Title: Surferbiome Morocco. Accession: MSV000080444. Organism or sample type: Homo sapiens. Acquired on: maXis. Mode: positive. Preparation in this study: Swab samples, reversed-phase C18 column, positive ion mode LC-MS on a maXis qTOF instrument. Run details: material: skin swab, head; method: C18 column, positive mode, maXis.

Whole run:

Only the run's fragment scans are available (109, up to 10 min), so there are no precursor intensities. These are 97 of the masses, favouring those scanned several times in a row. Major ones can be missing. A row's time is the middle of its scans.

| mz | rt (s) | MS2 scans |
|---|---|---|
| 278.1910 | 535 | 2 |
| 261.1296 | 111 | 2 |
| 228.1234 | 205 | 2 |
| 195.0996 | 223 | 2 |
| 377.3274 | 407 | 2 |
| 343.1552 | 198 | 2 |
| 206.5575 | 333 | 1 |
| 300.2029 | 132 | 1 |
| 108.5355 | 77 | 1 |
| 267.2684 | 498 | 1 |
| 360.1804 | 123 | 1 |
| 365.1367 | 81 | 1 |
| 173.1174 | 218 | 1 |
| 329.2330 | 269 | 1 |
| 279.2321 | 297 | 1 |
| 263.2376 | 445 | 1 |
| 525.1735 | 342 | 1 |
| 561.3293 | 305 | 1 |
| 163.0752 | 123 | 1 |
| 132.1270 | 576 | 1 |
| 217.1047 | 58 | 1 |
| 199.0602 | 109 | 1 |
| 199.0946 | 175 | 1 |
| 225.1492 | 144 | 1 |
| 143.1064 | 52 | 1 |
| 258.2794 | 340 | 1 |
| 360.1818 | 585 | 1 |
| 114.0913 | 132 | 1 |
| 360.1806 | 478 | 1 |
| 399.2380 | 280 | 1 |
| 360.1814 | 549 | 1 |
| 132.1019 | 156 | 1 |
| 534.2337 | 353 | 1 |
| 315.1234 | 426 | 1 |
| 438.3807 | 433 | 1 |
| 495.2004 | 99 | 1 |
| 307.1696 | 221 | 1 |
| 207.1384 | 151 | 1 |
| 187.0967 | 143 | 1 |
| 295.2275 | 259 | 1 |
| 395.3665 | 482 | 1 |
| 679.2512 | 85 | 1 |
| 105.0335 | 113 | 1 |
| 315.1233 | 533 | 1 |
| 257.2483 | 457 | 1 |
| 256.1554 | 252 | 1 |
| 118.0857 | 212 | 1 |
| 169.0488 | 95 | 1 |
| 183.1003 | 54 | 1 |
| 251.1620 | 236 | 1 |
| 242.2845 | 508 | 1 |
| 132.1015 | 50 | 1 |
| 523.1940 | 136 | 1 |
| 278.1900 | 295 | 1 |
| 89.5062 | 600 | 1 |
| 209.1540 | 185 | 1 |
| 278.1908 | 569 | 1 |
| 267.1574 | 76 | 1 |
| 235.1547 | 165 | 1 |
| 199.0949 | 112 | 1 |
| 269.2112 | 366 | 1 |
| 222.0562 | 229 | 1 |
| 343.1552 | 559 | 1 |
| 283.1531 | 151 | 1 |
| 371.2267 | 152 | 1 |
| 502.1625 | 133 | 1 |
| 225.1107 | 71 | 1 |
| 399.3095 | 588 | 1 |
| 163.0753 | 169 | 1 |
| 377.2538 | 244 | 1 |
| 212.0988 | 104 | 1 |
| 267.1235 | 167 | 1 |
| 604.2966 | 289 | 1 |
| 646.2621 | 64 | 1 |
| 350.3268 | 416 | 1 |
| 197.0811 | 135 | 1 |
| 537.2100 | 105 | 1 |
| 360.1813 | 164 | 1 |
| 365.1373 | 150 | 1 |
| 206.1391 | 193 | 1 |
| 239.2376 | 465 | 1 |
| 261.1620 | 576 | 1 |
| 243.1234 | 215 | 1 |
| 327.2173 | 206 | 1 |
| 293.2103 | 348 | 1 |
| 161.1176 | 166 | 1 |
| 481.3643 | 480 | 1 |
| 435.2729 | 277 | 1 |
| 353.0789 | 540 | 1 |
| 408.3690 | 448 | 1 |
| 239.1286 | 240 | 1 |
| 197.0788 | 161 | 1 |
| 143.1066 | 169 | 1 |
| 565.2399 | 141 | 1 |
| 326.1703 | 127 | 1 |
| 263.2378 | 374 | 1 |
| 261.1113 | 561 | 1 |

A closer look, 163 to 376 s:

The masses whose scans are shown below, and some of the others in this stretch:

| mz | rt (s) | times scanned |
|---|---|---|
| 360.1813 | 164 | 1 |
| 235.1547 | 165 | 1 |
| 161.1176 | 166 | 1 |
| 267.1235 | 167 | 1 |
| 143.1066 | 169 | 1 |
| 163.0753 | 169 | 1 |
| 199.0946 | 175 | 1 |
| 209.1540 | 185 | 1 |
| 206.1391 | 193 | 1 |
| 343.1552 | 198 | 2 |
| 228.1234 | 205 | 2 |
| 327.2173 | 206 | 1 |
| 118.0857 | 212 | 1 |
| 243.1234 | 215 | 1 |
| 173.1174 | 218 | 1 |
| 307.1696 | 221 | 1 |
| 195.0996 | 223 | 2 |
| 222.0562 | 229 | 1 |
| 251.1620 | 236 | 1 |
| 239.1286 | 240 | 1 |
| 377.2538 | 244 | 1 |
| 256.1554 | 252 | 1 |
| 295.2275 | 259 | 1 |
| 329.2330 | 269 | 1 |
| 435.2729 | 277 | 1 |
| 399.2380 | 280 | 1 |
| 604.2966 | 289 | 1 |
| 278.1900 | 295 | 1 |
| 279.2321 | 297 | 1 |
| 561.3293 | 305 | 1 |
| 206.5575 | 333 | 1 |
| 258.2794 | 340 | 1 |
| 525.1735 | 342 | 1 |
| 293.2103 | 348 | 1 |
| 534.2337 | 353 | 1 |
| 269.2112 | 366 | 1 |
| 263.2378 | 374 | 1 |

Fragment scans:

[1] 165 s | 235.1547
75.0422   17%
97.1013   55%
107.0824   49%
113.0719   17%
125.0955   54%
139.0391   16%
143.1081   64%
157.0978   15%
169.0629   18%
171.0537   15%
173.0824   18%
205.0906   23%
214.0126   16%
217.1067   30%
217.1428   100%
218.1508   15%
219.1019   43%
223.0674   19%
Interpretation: Composition C11H23O5+; not identified further. A better scan would help confirm this.

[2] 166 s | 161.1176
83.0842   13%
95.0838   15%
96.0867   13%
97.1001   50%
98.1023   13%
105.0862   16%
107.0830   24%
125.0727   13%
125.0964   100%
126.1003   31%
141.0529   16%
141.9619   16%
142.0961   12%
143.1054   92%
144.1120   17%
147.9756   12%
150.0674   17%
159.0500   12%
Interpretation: Best ion formula, uncertain: C8H17O3+.

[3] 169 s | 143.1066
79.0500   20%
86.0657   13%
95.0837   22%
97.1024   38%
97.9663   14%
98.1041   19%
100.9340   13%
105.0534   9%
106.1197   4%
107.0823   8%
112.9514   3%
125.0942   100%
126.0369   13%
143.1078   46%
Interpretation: Composition C8H15O2+; not identified further. A better scan would help confirm this.

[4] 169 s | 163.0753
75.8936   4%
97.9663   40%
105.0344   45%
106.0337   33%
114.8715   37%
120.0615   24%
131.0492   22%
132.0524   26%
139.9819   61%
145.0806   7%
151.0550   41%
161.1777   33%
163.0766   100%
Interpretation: Composition C10H11O2+; not identified further. A better scan would help confirm this. Much of the strong signal is not assigned to this ion.

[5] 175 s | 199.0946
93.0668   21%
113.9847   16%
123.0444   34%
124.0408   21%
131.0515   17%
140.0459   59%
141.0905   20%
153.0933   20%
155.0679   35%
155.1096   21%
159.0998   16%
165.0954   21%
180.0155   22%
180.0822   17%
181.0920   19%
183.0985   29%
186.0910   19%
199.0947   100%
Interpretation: Formula: undetermined. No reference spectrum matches.

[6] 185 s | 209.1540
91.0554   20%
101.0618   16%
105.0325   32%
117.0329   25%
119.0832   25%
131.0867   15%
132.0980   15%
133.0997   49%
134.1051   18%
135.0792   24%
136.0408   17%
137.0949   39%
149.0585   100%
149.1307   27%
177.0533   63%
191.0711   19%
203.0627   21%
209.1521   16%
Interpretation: Composition C13H21O2+; not identified further. A better scan would help confirm this. Much of the strong signal is not assigned to this ion.

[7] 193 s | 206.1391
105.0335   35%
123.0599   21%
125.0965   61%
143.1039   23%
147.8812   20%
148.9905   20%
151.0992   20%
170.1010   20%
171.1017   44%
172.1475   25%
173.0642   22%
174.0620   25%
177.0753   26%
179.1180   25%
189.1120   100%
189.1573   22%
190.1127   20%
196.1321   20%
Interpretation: Best ion formula, uncertain: C9H20NO4+.

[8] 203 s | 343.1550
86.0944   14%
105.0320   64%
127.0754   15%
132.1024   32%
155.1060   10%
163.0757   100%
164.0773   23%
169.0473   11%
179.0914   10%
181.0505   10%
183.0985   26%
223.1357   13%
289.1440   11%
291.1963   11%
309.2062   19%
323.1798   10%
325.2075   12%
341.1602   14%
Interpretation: Tentatively Di(propylene glycol) dibenzoate, CC(COCC(C)OC(=O)c1ccccc1)OC(=O)c1ccccc1 or a related isomer (C20H22O5, [M+H]+).

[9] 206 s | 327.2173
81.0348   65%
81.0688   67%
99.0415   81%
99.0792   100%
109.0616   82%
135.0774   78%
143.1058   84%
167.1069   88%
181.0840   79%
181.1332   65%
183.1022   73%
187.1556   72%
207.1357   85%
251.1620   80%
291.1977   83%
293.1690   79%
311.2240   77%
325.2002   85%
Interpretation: Best ion formula, uncertain: C18H31O5+. A better scan would help confirm this. Much of the strong signal is not assigned to this ion.

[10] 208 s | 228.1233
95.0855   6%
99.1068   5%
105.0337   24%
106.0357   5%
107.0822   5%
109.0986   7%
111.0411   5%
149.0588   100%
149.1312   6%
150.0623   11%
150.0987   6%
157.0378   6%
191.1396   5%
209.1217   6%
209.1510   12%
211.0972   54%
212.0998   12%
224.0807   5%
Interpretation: Composition C11H18NO4+; not identified further. A better scan would help confirm this.

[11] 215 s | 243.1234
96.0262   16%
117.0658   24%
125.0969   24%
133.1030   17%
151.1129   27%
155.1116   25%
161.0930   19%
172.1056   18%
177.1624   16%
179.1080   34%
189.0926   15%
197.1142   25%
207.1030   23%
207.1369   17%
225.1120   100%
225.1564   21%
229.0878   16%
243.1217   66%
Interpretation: Mass differences fit H2O to 225.1120, 2 H2O to 207.1030, 3 H2O to 189.0926, CH2O2 + H2O to 179.1080. Small ions: 133.1030 C10H13+. Formula: undetermined. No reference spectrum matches.

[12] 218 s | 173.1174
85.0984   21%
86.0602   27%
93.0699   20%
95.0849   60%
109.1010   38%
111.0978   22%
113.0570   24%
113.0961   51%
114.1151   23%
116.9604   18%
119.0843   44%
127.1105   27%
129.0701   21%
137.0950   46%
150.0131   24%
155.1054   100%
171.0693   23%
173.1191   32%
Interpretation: Best ion formula, uncertain: C9H17O3+.

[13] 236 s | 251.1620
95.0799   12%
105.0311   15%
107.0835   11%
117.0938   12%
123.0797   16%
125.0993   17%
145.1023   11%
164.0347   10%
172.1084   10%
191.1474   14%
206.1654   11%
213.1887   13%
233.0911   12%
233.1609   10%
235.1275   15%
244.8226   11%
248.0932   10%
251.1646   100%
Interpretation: Formula: undetermined. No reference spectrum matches.

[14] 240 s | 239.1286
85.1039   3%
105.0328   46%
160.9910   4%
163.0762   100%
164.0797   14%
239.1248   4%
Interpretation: Ion C13H19O4+, likely [M+H]+ of C13H18O4; structure open. A better scan would help confirm this. Confidence 0.93.
Peak formulas, by exact mass: 105.0328: C7H5O+; 163.0762: C10H11O2+

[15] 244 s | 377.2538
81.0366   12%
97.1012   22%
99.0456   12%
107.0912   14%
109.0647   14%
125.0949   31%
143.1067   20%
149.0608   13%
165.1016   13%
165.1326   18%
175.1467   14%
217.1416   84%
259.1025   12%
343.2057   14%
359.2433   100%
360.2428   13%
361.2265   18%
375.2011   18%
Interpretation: Best ion formula, uncertain: C19H37O7+. A better scan would help confirm this.

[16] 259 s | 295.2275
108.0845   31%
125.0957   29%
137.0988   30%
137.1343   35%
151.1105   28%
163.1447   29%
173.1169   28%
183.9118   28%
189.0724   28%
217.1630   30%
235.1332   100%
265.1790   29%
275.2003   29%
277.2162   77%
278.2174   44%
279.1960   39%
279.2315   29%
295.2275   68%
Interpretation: Composition C18H31O3+; not identified further. A better scan would help confirm this. Much of the strong signal is not assigned to this ion.

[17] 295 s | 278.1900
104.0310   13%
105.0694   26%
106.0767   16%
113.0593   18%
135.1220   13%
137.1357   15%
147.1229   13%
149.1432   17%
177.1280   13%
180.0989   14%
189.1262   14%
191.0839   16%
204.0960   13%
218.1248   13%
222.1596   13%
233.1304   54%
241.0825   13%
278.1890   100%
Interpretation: Mass differences fit C2H7N to 233.1304. Formula: undetermined. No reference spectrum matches.

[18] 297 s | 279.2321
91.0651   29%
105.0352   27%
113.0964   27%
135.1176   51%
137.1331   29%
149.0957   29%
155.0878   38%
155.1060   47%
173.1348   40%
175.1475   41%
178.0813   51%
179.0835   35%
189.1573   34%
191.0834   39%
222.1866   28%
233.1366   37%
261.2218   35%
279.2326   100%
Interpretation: Composition C18H31O2+; not identified further. A better scan would help confirm this.

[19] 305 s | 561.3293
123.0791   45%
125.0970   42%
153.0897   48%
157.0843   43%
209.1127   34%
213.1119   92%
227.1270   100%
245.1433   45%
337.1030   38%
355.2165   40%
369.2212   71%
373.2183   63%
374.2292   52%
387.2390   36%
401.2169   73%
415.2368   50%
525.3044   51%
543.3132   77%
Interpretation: Best ion formula, uncertain: C28H49O11+. A better scan would help confirm this.

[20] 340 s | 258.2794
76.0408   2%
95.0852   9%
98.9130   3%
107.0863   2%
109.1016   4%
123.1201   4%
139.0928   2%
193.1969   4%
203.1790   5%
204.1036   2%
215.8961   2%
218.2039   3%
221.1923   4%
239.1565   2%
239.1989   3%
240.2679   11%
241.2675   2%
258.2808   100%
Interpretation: Mass differences fit H2O to 240.2679. Formula: undetermined. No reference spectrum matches.

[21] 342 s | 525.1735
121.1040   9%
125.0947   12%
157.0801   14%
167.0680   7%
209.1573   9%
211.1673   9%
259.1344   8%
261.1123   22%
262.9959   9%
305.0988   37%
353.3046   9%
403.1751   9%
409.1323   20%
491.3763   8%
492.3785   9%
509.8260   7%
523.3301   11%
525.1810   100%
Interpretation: Formula: undetermined. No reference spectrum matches.

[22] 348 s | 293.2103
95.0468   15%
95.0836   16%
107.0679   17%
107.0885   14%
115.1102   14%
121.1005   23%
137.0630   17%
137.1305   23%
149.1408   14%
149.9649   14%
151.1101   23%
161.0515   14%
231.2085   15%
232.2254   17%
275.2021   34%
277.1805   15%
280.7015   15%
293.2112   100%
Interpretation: Best ion formula, uncertain: C18H29O3+. A better scan would help confirm this. Much of the strong signal is not assigned to this ion.

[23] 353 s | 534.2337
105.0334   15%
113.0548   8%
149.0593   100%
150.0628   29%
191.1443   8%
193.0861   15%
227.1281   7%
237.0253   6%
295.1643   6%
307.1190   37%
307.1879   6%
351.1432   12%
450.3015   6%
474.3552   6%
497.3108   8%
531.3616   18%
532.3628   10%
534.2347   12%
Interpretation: Ion C27H36NO10+, likely [M+NH4]+ of C27H32O10; structure open. A better scan would help confirm this. Confidence 0.73.
Peak formulas, by exact mass: 105.0334: C7H5O+; 149.0593: C9H9O2+; 191.1443: C13H19O+; 193.0861: C11H13O3+; 227.1281: C12H19O4+; 237.0253: C7H9O9+; 307.1190: C16H19O6+; 351.1432: C18H23O7+; 534.2347: C27H36NO10+ (precursor)
Ranked candidates for C27H32O10 [M+NH4]+: O=C(CCCC(=O)OCCOCCOC(=O)c1ccccc1)OCCOCCOC(=O)c1ccccc1 (in silico) 14%; something else 86%

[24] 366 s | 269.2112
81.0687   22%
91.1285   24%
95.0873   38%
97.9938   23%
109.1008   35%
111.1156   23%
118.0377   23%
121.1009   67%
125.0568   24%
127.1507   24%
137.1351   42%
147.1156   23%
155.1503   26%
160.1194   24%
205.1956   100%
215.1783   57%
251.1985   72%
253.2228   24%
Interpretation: Mass differences fit 3 H2O to 215.1783, CH2O2 + H2O to 205.1956. Small ions: 137.1351 C10H17+, 127.1507 C9H19+, 95.0873 C7H11+. Formula: undetermined. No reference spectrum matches.

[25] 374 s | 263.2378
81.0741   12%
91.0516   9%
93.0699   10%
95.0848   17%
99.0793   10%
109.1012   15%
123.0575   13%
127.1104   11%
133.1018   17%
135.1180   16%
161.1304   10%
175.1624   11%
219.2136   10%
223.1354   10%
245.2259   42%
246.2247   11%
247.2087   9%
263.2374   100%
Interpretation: Composition C18H31O+; not identified further.

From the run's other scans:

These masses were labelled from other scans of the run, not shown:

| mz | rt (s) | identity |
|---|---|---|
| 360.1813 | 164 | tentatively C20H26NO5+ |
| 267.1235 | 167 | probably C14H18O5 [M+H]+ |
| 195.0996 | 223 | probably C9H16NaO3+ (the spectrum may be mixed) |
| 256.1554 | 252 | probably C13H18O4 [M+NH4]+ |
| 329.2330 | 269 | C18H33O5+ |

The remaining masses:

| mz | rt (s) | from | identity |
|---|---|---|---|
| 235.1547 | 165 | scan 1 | probably C11H23O5+ |
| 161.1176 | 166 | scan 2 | tentatively C8H17O3+ |
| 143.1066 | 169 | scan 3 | probably C8H15O2+ |
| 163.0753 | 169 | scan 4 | probably C10H11O2+ (the spectrum may be mixed) |
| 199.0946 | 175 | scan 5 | no label |
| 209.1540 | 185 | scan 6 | probably C13H21O2+ (the spectrum may be mixed) |
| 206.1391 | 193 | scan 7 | tentatively C9H20NO4+ |
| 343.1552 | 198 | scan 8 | tentatively Di(propylene glycol) dibenzoate or an isomer, C20H22O5 [M+H]+, usually a lab contaminant |
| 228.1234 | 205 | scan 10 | probably C11H18NO4+ |
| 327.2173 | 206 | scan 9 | tentatively C18H31O5+ (the spectrum may be mixed) |
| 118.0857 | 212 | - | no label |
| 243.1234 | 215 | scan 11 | no label |
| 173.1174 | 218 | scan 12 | tentatively C9H17O3+ |
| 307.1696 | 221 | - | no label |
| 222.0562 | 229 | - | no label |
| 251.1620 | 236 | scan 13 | no label |
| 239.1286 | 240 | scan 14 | probably C13H18O4 [M+H]+ |
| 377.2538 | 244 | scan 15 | tentatively C19H37O7+ |
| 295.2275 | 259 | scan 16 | probably C18H31O3+ (the spectrum may be mixed) |
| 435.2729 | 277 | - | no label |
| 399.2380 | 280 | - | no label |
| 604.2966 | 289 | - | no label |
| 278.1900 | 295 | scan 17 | no label |
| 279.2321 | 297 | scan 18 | probably C18H31O2+ |
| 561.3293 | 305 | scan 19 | tentatively C28H49O11+ |
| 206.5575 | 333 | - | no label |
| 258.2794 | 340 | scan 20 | no label |
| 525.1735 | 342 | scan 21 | no label |
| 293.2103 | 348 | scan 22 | tentatively C18H29O3+ (the spectrum may be mixed) |
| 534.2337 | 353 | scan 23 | probably C27H32O10 [M+NH4]+ |
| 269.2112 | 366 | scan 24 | no label |
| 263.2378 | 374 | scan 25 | probably C18H31O+ |